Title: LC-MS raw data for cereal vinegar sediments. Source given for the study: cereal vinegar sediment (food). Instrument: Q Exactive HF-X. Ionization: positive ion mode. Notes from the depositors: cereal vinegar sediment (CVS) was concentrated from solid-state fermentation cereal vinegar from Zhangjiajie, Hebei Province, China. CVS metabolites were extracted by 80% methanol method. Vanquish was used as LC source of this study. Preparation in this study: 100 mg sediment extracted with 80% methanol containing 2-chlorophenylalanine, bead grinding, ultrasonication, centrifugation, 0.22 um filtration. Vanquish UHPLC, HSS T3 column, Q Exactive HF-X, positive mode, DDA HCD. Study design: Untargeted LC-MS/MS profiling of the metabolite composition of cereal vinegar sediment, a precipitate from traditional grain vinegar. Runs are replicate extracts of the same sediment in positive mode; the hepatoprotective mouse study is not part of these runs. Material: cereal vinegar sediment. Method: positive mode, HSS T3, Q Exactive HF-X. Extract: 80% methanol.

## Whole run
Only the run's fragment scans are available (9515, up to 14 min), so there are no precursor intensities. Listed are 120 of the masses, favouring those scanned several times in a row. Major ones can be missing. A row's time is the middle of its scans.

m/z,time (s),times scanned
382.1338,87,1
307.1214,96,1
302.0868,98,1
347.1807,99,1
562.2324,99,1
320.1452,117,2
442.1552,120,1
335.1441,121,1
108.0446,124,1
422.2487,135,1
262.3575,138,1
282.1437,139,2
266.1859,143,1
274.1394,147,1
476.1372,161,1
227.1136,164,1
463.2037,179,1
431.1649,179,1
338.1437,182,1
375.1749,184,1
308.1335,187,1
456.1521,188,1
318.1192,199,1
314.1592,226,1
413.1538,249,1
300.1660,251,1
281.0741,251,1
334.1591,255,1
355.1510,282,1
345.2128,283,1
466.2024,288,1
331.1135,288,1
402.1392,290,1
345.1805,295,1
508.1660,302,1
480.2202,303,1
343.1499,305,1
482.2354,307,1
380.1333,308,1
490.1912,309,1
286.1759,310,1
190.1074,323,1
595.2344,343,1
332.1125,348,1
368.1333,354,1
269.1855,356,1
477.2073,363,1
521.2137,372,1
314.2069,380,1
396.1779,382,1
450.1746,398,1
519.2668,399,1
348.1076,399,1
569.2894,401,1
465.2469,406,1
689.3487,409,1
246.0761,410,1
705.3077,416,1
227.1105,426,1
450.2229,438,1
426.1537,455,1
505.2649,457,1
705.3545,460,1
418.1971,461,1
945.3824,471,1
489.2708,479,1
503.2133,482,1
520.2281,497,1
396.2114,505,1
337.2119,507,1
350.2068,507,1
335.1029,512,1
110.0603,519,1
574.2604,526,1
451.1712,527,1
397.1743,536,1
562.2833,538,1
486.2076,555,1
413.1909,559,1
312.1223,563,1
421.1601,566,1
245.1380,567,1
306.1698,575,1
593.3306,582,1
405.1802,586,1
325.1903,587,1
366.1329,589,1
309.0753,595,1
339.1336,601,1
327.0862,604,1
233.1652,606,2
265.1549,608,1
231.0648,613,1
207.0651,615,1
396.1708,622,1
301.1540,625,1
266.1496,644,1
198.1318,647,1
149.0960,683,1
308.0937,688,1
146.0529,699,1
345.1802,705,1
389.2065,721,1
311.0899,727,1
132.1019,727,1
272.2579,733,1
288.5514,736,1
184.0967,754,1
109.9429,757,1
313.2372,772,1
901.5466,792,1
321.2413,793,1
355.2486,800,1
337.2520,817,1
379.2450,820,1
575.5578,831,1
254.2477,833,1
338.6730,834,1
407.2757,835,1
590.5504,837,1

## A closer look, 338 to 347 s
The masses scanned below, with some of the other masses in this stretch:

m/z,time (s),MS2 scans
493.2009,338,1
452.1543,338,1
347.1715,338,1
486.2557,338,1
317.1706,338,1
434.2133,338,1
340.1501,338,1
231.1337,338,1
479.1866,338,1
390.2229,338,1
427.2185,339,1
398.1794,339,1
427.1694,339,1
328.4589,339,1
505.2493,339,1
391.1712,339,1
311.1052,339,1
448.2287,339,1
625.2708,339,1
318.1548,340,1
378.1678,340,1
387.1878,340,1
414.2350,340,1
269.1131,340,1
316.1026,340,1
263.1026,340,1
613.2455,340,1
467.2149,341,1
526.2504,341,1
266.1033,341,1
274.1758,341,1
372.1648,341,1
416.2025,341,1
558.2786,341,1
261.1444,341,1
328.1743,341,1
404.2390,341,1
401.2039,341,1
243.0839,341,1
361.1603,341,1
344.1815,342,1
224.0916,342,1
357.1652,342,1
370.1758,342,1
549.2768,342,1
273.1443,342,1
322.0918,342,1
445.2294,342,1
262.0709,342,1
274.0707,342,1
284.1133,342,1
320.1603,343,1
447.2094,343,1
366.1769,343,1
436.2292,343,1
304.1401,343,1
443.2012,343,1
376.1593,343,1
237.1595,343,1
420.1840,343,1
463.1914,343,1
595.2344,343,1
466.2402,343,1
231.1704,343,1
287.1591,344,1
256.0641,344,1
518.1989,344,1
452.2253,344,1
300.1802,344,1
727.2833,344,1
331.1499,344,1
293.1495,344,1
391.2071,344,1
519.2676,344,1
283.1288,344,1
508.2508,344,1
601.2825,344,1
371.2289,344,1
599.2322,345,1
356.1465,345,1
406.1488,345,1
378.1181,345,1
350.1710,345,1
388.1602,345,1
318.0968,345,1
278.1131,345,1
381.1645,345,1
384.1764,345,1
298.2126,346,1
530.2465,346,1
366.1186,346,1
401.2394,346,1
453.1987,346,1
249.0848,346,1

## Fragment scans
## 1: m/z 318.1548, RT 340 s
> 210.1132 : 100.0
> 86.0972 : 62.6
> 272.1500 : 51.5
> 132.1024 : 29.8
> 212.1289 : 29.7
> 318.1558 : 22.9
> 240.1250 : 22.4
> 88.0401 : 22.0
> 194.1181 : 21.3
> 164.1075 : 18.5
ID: Likely formula C14H23NO7 ([M+H]+, ion C14H24NO7+).
Peaks: m/z 86.0972 C5H12N+ | m/z 88.0401 C3H6NO2+ | m/z 132.1024 C6H14NO2+ | m/z 164.1075 C10H14NO+ | m/z 194.1181 C11H16NO2+ | m/z 210.1132 C11H16NO3+ | m/z 212.1289 C11H18NO3+ | m/z 240.1250 C12H18NO4+ | m/z 272.1500 C13H22NO5+ | m/z 318.1558 precursor

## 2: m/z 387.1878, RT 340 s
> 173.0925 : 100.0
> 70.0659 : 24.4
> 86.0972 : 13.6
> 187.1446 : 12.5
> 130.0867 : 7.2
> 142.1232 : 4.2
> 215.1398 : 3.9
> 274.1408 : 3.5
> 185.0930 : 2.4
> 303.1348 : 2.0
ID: Likely formula C16H26N4O7 ([M+H]+, ion C16H27N4O7+).
Peaks: m/z 70.0659 C4H8N+ | m/z 86.0972 C5H12N+ | m/z 130.0867 C6H12NO2+ | m/z 142.1232 C8H16NO+ | m/z 173.0925 C7H13N2O3+ | m/z 187.1446 C9H19N2O2+

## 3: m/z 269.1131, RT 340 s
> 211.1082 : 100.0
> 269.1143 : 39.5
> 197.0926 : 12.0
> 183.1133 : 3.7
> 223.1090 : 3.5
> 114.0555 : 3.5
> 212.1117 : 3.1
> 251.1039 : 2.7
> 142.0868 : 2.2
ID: Composition C12H17N2O5+; not identified further.
Peaks: m/z 197.0926 C9H13N2O3+ | m/z 211.1082 C10H15N2O3+ | m/z 269.1143 precursor

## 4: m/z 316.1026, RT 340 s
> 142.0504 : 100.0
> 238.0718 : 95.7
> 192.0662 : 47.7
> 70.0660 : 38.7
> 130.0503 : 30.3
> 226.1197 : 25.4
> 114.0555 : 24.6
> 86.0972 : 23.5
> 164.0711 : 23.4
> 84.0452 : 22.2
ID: Composition C13H18NO8+; not identified further.
Peaks: m/z 70.0660 C4H8N+ | m/z 84.0452 C4H6NO+ | m/z 86.0972 C5H12N+ | m/z 114.0555 C5H8NO2+ | m/z 130.0503 C5H8NO3+ | m/z 142.0504 C6H8NO3+ | m/z 164.0711 C9H10NO2+ | m/z 192.0662 C10H10NO3+ | m/z 238.0718 C11H12NO5+

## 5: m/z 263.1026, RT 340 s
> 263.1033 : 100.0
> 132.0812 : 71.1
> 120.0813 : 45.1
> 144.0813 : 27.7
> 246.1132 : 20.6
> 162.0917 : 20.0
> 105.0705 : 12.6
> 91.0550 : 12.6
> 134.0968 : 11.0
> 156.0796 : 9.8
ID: Likely formula C13H14N2O4 ([M+H]+, ion C13H15N2O4+).
Peaks: m/z 91.0550 C7H7+ | m/z 105.0705 C8H9+ | m/z 120.0813 C8H10N+ | m/z 132.0812 C9H10N+ | m/z 134.0968 C9H12N+ | m/z 144.0813 C10H10N+ | m/z 162.0917 C10H12NO+ | m/z 263.1033 precursor
Ranked candidates for C13H14N2O4 [M+H]+: 2-(1H-indol-3-ylmethylamino)butanedioic acid, O=C(O)CC(NCc1c[nH]c2ccccc12)C(=O)O, p=0.15 | something else, p=0.85

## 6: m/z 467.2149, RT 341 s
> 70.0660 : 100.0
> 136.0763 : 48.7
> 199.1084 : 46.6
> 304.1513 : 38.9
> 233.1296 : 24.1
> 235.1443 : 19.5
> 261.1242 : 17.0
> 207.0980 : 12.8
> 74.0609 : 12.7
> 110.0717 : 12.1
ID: Likely formula C21H30N4O8 ([M+H]+, ion C21H31N4O8+).
Peaks: m/z 70.0660 C4H8N+ | m/z 74.0609 C3H8NO+ | m/z 110.0717 C5H8N3+ | m/z 136.0763 C8H10NO+ | m/z 199.1084 C9H15N2O3+ | m/z 207.0980 C7H15N2O5+ | m/z 233.1296 C13H17N2O2+ | m/z 235.1443 C13H19N2O2+ | m/z 261.1242 C14H17N2O3+ | m/z 304.1513 C12H22N3O6+

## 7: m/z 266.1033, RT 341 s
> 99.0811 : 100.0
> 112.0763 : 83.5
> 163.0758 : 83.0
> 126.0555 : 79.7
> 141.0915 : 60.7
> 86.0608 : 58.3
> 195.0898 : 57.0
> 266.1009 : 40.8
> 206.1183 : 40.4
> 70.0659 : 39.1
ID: Composition C13H16NO5+; not identified further.
Peaks: m/z 70.0659 C4H8N+ | m/z 86.0608 C4H8NO+ | m/z 99.0811 C6H11O+ | m/z 112.0763 C6H10NO+ | m/z 126.0555 C6H8NO2+ | m/z 141.0915 C8H13O2+ | m/z 163.0758 C10H11O2+ | m/z 195.0898 C10H13NO3+• | m/z 266.1009 precursor

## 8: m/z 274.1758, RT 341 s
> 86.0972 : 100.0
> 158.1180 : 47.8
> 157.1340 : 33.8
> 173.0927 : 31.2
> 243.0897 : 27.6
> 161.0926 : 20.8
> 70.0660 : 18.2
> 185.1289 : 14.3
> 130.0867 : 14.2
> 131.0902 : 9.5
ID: Likely formula C12H23N3O4 ([M+H]+, ion C12H24N3O4+).
Peaks: m/z 70.0660 C4H8N+ | m/z 86.0972 C5H12N+ | m/z 130.0867 C6H12NO2+ | m/z 157.1340 C8H17N2O+ | m/z 158.1180 C8H16NO2+ | m/z 161.0926 C6H13N2O3+ | m/z 173.0927 C7H13N2O3+ | m/z 185.1289 C9H17N2O2+

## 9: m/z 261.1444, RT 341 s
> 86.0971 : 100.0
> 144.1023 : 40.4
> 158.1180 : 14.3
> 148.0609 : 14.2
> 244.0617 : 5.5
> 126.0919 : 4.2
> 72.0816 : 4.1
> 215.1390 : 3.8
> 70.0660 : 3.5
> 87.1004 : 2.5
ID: Likely formula C11H20N2O5 ([M+H]+, ion C11H21N2O5+). Class: Carboxylic acids and derivatives.
Peaks: m/z 72.0816 C4H10N+ | m/z 86.0971 C5H12N+ | m/z 126.0919 C7H12NO+ | m/z 144.1023 C7H14NO2+ | m/z 148.0609 C5H10NO4+ | m/z 158.1180 C8H16NO2+

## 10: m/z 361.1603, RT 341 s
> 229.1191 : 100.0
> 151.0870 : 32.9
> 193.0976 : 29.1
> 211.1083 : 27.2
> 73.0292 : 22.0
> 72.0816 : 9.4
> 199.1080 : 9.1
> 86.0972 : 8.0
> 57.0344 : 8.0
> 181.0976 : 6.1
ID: Ion formula probably C15H25N2O8+.
Peaks: m/z 57.0344 C3H5O+ | m/z 72.0816 C4H10N+ | m/z 73.0292 C3H5O2+ | m/z 86.0972 C5H12N+ | m/z 151.0870 C8H11N2O+ | m/z 181.0976 C9H13N2O2+ | m/z 193.0976 C10H13N2O2+ | m/z 199.1080 C9H15N2O3+ | m/z 211.1083 C10H15N2O3+ | m/z 229.1191 C10H17N2O4+

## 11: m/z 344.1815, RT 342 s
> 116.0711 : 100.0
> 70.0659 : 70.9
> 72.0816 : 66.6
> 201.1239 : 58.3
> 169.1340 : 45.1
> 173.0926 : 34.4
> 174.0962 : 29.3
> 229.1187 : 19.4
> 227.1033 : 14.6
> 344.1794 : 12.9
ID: Likely formula C15H25N3O6 ([M+H]+, ion C15H26N3O6+). Class: Carboxylic acids and derivatives.
Peaks: m/z 70.0659 C4H8N+ | m/z 72.0816 C4H10N+ | m/z 116.0711 C5H10NO2+ | m/z 169.1340 C9H17N2O+ | m/z 173.0926 C7H13N2O3+ | m/z 201.1239 C9H17N2O3+ | m/z 227.1033 C10H15N2O4+ | m/z 229.1187 C10H17N2O4+ | m/z 344.1794 precursor

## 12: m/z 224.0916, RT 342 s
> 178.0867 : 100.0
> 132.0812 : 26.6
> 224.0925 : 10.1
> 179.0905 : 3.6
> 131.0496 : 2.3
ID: [M+H]+ of C11H13NO4; best candidate, uncertain: 2-(carboxymethylamino)-3-phenylpropanoic acid, O=C(O)CNC(Cc1ccccc1)C(=O)O. Class: Carboxylic acids and derivatives.
Peaks: m/z 132.0812 C9H10N+ | m/z 178.0867 C10H12NO2+ | m/z 224.0925 precursor
Ranked candidates for C11H13NO4 [M+H]+: 2-(carboxymethylamino)-3-phenylpropanoic acid, O=C(O)CNC(Cc1ccccc1)C(=O)O, p=0.52 | something else, p=0.48

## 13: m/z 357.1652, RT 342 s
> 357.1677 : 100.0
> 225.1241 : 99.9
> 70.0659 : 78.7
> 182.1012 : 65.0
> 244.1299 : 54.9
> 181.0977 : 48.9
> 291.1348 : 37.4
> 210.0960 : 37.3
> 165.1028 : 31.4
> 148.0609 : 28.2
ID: Ion formula probably C16H25N2O7+.
Peaks: m/z 70.0659 C4H8N+ | m/z 148.0609 C5H10NO4+ | m/z 165.1028 C9H13N2O+ | m/z 181.0977 C9H13N2O2+ | m/z 225.1241 C11H17N2O3+ | m/z 291.1348 C15H19N2O4+ | m/z 357.1677 precursor

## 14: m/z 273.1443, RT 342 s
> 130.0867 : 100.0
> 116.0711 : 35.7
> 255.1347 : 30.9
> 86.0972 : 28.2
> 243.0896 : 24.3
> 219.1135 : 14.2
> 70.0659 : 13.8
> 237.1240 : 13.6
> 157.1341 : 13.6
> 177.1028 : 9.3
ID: Likely formula C12H20N2O5 ([M+H]+, ion C12H21N2O5+).
Peaks: m/z 70.0659 C4H8N+ | m/z 86.0972 C5H12N+ | m/z 116.0711 C5H10NO2+ | m/z 130.0867 C6H12NO2+ | m/z 157.1341 C8H17N2O+ | m/z 177.1028 C10H13N2O+ | m/z 219.1135 C12H15N2O2+ | m/z 237.1240 C12H17N2O3+ | m/z 255.1347 C12H19N2O4+

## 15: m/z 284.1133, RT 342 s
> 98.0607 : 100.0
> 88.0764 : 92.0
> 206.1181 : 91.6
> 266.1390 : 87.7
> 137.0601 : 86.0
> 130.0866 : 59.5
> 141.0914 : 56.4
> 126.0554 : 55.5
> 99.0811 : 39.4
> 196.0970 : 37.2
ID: Likely formula C13H17NO6 ([M+H]+, ion C13H18NO6+).
Peaks: m/z 88.0764 C4H10NO+ | m/z 98.0607 C5H8NO+ | m/z 99.0811 C6H11O+ | m/z 126.0554 C6H8NO2+ | m/z 130.0866 C6H12NO2+ | m/z 137.0601 C8H9O2+ | m/z 141.0914 C8H13O2+ | m/z 196.0970 C10H14NO3+ | m/z 206.1181 C12H16NO2+
Ranked candidates for C13H17NO6 [M+H]+: COc1cc(CNC(COC(C)=O)C(=O)O)ccc1O, p=0.05 | O=C(O)CCC(NCCc1ccc(O)c(O)c1)C(=O)O (in silico), p=0.05 | something else, p=0.90

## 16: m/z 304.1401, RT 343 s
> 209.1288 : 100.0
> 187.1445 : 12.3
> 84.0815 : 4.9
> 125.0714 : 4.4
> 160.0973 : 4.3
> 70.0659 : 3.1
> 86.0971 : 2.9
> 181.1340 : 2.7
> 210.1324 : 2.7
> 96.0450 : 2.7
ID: [M+H]+ of C14H17N5O3; best candidate, uncertain: pipemidic acid, CCn1cc(C(=O)O)c(=O)c2cnc(N3CCNCC3)nc21. Class: Carboxylic acids and derivatives.
Peaks: m/z 84.0815 C5H10N+ | m/z 125.0714 C6H9N2O+ | m/z 160.0973 C7H14NO3+ | m/z 209.1288 C11H17N2O2+
Ranked candidates for C14H17N5O3 [M+H]+: pipemidic acid, CCn1cc(C(=O)O)c(=O)c2cnc(N3CCNCC3)nc21, p=0.57 | something else, p=0.43

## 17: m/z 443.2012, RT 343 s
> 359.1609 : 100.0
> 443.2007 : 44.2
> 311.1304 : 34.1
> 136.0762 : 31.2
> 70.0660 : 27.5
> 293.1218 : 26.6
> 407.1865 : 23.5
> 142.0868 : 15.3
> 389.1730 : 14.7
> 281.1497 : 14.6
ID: Ion formula probably C20H31N2O9+. This scan alone may not settle the call.
Peaks: m/z 70.0660 C4H8N+ | m/z 136.0762 C8H10NO+ | m/z 142.0868 C7H12NO2+ | m/z 359.1609 C19H23N2O5+ | m/z 389.1730 C20H25N2O6+ | m/z 443.2007 precursor

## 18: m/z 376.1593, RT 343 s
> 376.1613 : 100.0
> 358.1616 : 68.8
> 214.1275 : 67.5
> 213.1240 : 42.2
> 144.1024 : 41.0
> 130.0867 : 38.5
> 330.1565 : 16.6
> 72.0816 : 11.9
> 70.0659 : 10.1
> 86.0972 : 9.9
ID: Neutral losses: CH2O2 to 330.1565. By mass alone: 144.1024 C7H14NO2+, 130.0867 C6H12NO2+, 86.0972 C5H12N+, 72.0816 C4H10N+, 70.0659 C4H8N+.

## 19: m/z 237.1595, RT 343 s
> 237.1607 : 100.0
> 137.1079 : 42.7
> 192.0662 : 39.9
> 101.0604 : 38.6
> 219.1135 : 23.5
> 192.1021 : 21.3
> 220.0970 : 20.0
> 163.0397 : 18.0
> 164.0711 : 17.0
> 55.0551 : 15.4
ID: Ion formula probably C13H21N2O2+.
Peaks: m/z 55.0551 C4H7+ | m/z 101.0604 C5H9O2+ | m/z 137.1079 C8H13N2+ | m/z 164.0711 C9H10NO2+ | m/z 192.1021 C11H14NO2+ | m/z 237.1607 precursor

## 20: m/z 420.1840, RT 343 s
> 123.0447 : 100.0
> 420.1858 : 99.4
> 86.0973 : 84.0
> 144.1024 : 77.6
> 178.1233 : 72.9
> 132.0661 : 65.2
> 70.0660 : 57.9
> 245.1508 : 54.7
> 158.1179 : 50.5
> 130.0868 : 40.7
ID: By mass alone: 158.1179 C8H16NO2+, 144.1024 C7H14NO2+, 132.0661 C5H10NO3+, 130.0868 C6H12NO2+, 123.0447 C7H7O2+, 86.0973 C5H12N+, 70.0660 C4H8N+.

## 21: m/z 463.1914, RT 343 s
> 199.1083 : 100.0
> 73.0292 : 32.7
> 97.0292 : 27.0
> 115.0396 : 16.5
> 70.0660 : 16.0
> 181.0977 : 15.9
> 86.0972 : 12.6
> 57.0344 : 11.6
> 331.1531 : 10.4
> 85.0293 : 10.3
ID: Ion formula probably C19H31N2O11+.
Peaks: m/z 57.0344 C3H5O+ | m/z 70.0660 C4H8N+ | m/z 73.0292 C3H5O2+ | m/z 85.0293 C4H5O2+ | m/z 86.0972 C5H12N+ | m/z 97.0292 C5H5O2+ | m/z 115.0396 C5H7O3+ | m/z 181.0977 C9H13N2O2+ | m/z 199.1083 C9H15N2O3+

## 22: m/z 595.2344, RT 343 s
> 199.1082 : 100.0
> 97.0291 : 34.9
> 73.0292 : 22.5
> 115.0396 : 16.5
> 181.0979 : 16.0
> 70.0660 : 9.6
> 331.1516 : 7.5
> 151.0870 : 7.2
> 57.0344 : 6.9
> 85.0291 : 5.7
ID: Ranked ion formulas (unconfirmed): C24H39N2O15+ 0.53. If C24H39N2O15+: fragments: 331.1516 C14H23N2O7+, 199.1082 C9H15N2O3+, 181.0979 C9H13N2O2+, 151.0870 C8H11N2O+, 115.0396 C5H7O3+, 97.0291 C5H5O2+, 85.0291 C4H5O2+, 73.0292 C3H5O2+, 70.0660 C4H8N+, 57.0344 C3H5O+.

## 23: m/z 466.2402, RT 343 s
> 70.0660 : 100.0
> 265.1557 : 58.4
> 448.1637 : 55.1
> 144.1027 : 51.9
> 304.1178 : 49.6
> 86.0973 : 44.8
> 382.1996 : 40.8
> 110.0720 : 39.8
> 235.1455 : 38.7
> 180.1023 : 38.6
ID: By mass alone: 144.1027 C7H14NO2+, 110.0720 C5H8N3+, 86.0973 C5H12N+, 70.0660 C4H8N+.

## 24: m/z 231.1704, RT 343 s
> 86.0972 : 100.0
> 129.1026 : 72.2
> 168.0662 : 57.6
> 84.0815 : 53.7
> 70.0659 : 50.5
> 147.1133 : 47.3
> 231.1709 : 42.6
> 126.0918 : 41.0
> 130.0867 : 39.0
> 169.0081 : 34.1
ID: Ion formula probably C11H23N2O3+. Class: Carboxylic acids and derivatives.
Peaks: m/z 70.0659 C4H8N+ | m/z 84.0815 C5H10N+ | m/z 86.0972 C5H12N+ | m/z 126.0918 C7H12NO+ | m/z 129.1026 C6H13N2O+ | m/z 130.0867 C6H12NO2+ | m/z 147.1133 C6H15N2O2+ | m/z 231.1709 precursor

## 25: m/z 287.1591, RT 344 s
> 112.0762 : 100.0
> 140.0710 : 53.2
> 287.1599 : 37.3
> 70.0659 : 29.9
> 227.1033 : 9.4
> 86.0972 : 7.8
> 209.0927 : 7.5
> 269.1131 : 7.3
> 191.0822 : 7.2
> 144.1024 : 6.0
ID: Ion formula probably C13H23N2O5+.
Peaks: m/z 70.0659 C4H8N+ | m/z 86.0972 C5H12N+ | m/z 112.0762 C6H10NO+ | m/z 140.0710 C7H10NO2+ | m/z 144.1024 C7H14NO2+ | m/z 191.0822 C10H11N2O2+ | m/z 209.0927 C10H13N2O3+ | m/z 227.1033 C10H15N2O4+ | m/z 287.1599 precursor

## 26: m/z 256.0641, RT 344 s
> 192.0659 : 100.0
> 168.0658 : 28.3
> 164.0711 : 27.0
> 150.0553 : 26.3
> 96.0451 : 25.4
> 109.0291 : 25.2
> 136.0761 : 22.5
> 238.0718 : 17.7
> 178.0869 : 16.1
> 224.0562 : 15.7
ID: By mass alone: 136.0761 C8H10NO+, 109.0291 C6H5O2+, 96.0451 C5H6NO+. Ranked ion formulas (unconfirmed): C11H14NO4S+ 0.46.

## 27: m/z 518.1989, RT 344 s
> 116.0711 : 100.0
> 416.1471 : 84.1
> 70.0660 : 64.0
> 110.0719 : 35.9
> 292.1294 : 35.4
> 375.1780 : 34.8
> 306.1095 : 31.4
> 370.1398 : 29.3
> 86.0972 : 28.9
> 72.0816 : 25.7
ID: By mass alone: 116.0711 C5H10NO2+, 110.0719 C5H8N3+, 86.0972 C5H12N+, 72.0816 C4H10N+, 70.0660 C4H8N+.

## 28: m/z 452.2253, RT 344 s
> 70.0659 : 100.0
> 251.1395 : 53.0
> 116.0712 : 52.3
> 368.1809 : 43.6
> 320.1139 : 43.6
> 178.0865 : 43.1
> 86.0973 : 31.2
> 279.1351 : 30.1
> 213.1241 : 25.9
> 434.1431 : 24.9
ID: By mass alone: 116.0712 C5H10NO2+, 86.0973 C5H12N+, 70.0659 C4H8N+.

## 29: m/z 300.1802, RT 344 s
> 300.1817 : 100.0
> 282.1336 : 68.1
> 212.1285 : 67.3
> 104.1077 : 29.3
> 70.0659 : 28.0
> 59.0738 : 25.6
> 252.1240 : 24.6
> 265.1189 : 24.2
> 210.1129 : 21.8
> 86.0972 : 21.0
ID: Ion formula probably C15H26NO5+.
Peaks: m/z 70.0659 C4H8N+ | m/z 86.0972 C5H12N+ | m/z 104.1077 C5H14NO+ | m/z 210.1129 C11H16NO3+ | m/z 212.1285 C11H18NO3+ | m/z 252.1240 C13H18NO4+ | m/z 300.1817 precursor

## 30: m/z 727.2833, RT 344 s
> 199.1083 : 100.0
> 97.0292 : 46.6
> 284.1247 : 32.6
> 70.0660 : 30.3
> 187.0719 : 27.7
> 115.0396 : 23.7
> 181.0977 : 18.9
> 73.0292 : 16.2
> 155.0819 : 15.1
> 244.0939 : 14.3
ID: By mass alone: 155.0819 C7H11N2O2+, 115.0396 C5H7O3+, 97.0292 C5H5O2+, 73.0292 C3H5O2+, 70.0660 C4H8N+.

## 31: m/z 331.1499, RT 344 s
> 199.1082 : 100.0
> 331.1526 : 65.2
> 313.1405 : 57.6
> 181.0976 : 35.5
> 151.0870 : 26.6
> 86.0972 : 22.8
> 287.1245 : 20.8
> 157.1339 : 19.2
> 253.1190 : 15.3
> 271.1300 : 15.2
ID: Likely formula C14H22N2O7 ([M+H]+, ion C14H23N2O7+).
Peaks: m/z 86.0972 C5H12N+ | m/z 151.0870 C8H11N2O+ | m/z 157.1339 C8H17N2O+ | m/z 181.0976 C9H13N2O2+ | m/z 199.1082 C9H15N2O3+ | m/z 253.1190 C12H17N2O4+ | m/z 271.1300 C12H19N2O5+ | m/z 287.1245 C12H19N2O6+ | m/z 313.1405 C14H21N2O6+ | m/z 331.1526 precursor

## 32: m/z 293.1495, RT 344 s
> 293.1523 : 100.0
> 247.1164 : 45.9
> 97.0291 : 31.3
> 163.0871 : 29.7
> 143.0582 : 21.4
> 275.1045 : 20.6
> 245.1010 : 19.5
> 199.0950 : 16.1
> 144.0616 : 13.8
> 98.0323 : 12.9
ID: Ion formula probably C15H21N2O4+. This ion alone may not settle the call.
Peaks: m/z 97.0291 C5H5O2+ | m/z 163.0871 C9H11N2O+ | m/z 293.1523 precursor

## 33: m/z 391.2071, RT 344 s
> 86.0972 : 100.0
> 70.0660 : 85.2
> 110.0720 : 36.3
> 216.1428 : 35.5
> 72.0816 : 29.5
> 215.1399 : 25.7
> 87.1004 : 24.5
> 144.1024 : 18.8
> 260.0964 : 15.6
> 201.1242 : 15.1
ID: Ion formula probably C17H31N2O8+.
Peaks: m/z 70.0660 C4H8N+ | m/z 72.0816 C4H10N+ | m/z 86.0972 C5H12N+ | m/z 144.1024 C7H14NO2+ | m/z 201.1242 C9H17N2O3+ | m/z 215.1399 C10H19N2O3+

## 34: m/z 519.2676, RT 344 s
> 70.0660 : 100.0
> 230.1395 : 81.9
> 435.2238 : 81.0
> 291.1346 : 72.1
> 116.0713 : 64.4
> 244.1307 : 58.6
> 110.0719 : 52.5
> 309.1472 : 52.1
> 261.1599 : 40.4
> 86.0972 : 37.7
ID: By mass alone: 116.0713 C5H10NO2+, 110.0719 C5H8N3+, 86.0972 C5H12N+, 70.0660 C4H8N+.

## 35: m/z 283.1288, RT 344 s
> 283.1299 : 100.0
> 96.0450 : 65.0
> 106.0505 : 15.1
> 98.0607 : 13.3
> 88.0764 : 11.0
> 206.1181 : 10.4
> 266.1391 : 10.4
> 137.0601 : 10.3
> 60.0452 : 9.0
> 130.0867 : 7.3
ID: Likely formula C13H18N2O5 ([M+H]+, ion C13H19N2O5+).
Peaks: m/z 60.0452 C2H6NO+ | m/z 88.0764 C4H10NO+ | m/z 96.0450 C5H6NO+ | m/z 98.0607 C5H8NO+ | m/z 106.0505 C3H8NO3+ | m/z 130.0867 C6H12NO2+ | m/z 137.0601 C8H9O2+ | m/z 206.1181 C12H16NO2+ | m/z 283.1299 precursor

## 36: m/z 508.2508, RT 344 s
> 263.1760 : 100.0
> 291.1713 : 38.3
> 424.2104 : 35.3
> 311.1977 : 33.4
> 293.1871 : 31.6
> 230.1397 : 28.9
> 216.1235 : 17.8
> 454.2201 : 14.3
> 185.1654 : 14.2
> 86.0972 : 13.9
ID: Likely formula C21H37N3O11 ([M+H]+, ion C21H38N3O11+).
Peaks: m/z 86.0972 C5H12N+ | m/z 185.1654 C10H21N2O+ | m/z 216.1235 C10H18NO4+ | m/z 230.1397 C11H20NO4+ | m/z 263.1760 C15H23N2O2+ | m/z 293.1871 C16H25N2O3+ | m/z 311.1977 C16H27N2O4+ | m/z 424.2104 C20H30N3O7+ | m/z 454.2201 C21H32N3O8+

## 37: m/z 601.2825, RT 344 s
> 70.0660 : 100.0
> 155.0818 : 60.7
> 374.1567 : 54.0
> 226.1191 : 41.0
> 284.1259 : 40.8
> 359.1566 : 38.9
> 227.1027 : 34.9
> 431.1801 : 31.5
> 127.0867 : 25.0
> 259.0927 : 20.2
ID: Ion formula probably C25H41N6O11+.
Peaks: m/z 70.0660 C4H8N+ | m/z 127.0867 C6H11N2O+ | m/z 155.0818 C7H11N2O2+ | m/z 226.1191 C10H16N3O3+ | m/z 284.1259 C12H18N3O5+ | m/z 374.1567 C15H24N3O8+ | m/z 431.1801 C17H27N4O9+
Ranked candidates for C25H40N6O11 [M+H]+: CCC(C)C(N)C(=O)NC(CCC(=O)O)C(=O)N1CCCC1C(=O)NC(CC(=O)O)C(=O)NC(C)C(=O)NCC(=O)O, p=0.06 | CCC(C)C(NC(=O)C(C)NC(=O)C(CCC(=O)O)NC(=O)CNC(=O)C1CCCN1)C(=O)NC(CC(=O)O)C(=O)O (in silico), p=0.05 | something else, p=0.89

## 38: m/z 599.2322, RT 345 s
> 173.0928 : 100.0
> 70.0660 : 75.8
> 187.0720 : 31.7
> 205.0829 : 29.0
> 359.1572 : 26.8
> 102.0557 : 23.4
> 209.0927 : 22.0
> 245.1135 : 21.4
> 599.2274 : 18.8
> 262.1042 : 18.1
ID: By mass alone: 173.0928 C7H13N2O3+, 102.0557 C4H8NO2+, 70.0660 C4H8N+.

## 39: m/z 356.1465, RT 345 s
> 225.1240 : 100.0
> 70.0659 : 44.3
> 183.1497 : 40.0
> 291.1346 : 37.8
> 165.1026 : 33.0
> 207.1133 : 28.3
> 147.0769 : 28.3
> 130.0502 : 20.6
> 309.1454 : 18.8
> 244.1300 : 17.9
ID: By mass alone: 165.1026 C9H13N2O+, 147.0769 C5H11N2O3+, 130.0502 C5H8NO3+, 70.0659 C4H8N+.

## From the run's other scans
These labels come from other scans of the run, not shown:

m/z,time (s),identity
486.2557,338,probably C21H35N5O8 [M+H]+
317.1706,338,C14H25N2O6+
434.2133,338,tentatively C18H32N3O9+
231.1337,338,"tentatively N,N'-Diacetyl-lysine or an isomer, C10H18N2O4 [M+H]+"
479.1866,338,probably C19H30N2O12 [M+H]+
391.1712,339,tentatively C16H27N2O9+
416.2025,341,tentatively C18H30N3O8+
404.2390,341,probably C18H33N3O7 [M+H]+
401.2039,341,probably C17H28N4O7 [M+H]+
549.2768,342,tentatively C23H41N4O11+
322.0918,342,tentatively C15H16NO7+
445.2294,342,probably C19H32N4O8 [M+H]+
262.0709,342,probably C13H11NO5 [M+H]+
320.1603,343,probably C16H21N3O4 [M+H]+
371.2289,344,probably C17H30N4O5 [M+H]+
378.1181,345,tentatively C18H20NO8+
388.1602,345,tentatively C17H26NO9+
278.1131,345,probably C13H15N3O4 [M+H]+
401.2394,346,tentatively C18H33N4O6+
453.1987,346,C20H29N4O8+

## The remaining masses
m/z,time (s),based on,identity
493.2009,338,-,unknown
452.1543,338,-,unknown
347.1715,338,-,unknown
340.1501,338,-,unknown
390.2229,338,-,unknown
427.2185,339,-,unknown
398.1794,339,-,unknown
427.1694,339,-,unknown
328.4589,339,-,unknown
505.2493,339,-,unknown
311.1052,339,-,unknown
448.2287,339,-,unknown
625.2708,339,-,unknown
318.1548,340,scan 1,probably C14H23NO7 [M+H]+
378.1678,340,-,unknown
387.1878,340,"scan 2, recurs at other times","probably C16H26N4O7 [M+H]+ (perhaps background, or a peak's tail)"
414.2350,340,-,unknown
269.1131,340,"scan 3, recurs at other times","C12H17N2O5+ (perhaps background, or a peak's tail)"
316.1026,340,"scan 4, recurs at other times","C13H18NO8+ (perhaps background, or a peak's tail)"
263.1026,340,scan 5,probably C13H14N2O4 [M+H]+
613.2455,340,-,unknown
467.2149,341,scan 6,probably C21H30N4O8 [M+H]+
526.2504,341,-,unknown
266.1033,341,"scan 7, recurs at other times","C13H16NO5+ (perhaps background, or a peak's tail)"
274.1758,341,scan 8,probably C12H23N3O4 [M+H]+
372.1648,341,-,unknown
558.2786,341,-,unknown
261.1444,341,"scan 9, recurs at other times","probably C11H20N2O5 [M+H]+ (perhaps background, or a peak's tail)"
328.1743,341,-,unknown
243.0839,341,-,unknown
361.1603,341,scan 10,tentatively C15H25N2O8+
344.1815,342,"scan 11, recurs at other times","probably C15H25N3O6 [M+H]+ (perhaps background, or a peak's tail)"
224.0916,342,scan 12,"tentatively 2-(carboxymethylamino)-3-phenylpropanoic acid, C11H13NO4 [M+H]+"
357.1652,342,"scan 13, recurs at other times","tentatively C16H25N2O7+ (perhaps background, or a peak's tail)"
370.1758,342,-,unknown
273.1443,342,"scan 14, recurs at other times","probably C12H20N2O5 [M+H]+ (perhaps background, or a peak's tail)"
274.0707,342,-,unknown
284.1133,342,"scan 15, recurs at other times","probably C13H17NO6 [M+H]+ (perhaps background, or a peak's tail)"
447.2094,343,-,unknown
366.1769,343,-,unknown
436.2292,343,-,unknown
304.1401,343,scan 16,"tentatively pipemidic acid, C14H17N5O3 [M+H]+"
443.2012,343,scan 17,tentatively C20H31N2O9+
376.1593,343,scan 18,unknown
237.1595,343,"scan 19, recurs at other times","tentatively C13H21N2O2+ (perhaps background, or a peak's tail)"
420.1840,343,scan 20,unknown
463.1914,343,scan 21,tentatively C19H31N2O11+
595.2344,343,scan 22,unknown
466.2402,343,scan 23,unknown
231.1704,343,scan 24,tentatively C11H23N2O3+
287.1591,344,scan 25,tentatively C13H23N2O5+
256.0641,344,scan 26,unknown
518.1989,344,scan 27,unknown
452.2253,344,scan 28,unknown
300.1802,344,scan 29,tentatively C15H26NO5+
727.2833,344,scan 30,unknown
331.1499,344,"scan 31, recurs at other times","probably C14H22N2O7 [M+H]+ (perhaps background, or a peak's tail)"
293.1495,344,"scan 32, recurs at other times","tentatively C15H21N2O4+ (perhaps background, or a peak's tail)"
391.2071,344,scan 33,tentatively C17H31N2O8+
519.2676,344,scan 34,unknown
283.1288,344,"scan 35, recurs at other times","probably C13H18N2O5 [M+H]+ (perhaps background, or a peak's tail)"
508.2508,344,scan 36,probably C21H37N3O11 [M+H]+
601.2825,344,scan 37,tentatively C25H41N6O11+
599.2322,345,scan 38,unknown
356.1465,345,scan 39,unknown
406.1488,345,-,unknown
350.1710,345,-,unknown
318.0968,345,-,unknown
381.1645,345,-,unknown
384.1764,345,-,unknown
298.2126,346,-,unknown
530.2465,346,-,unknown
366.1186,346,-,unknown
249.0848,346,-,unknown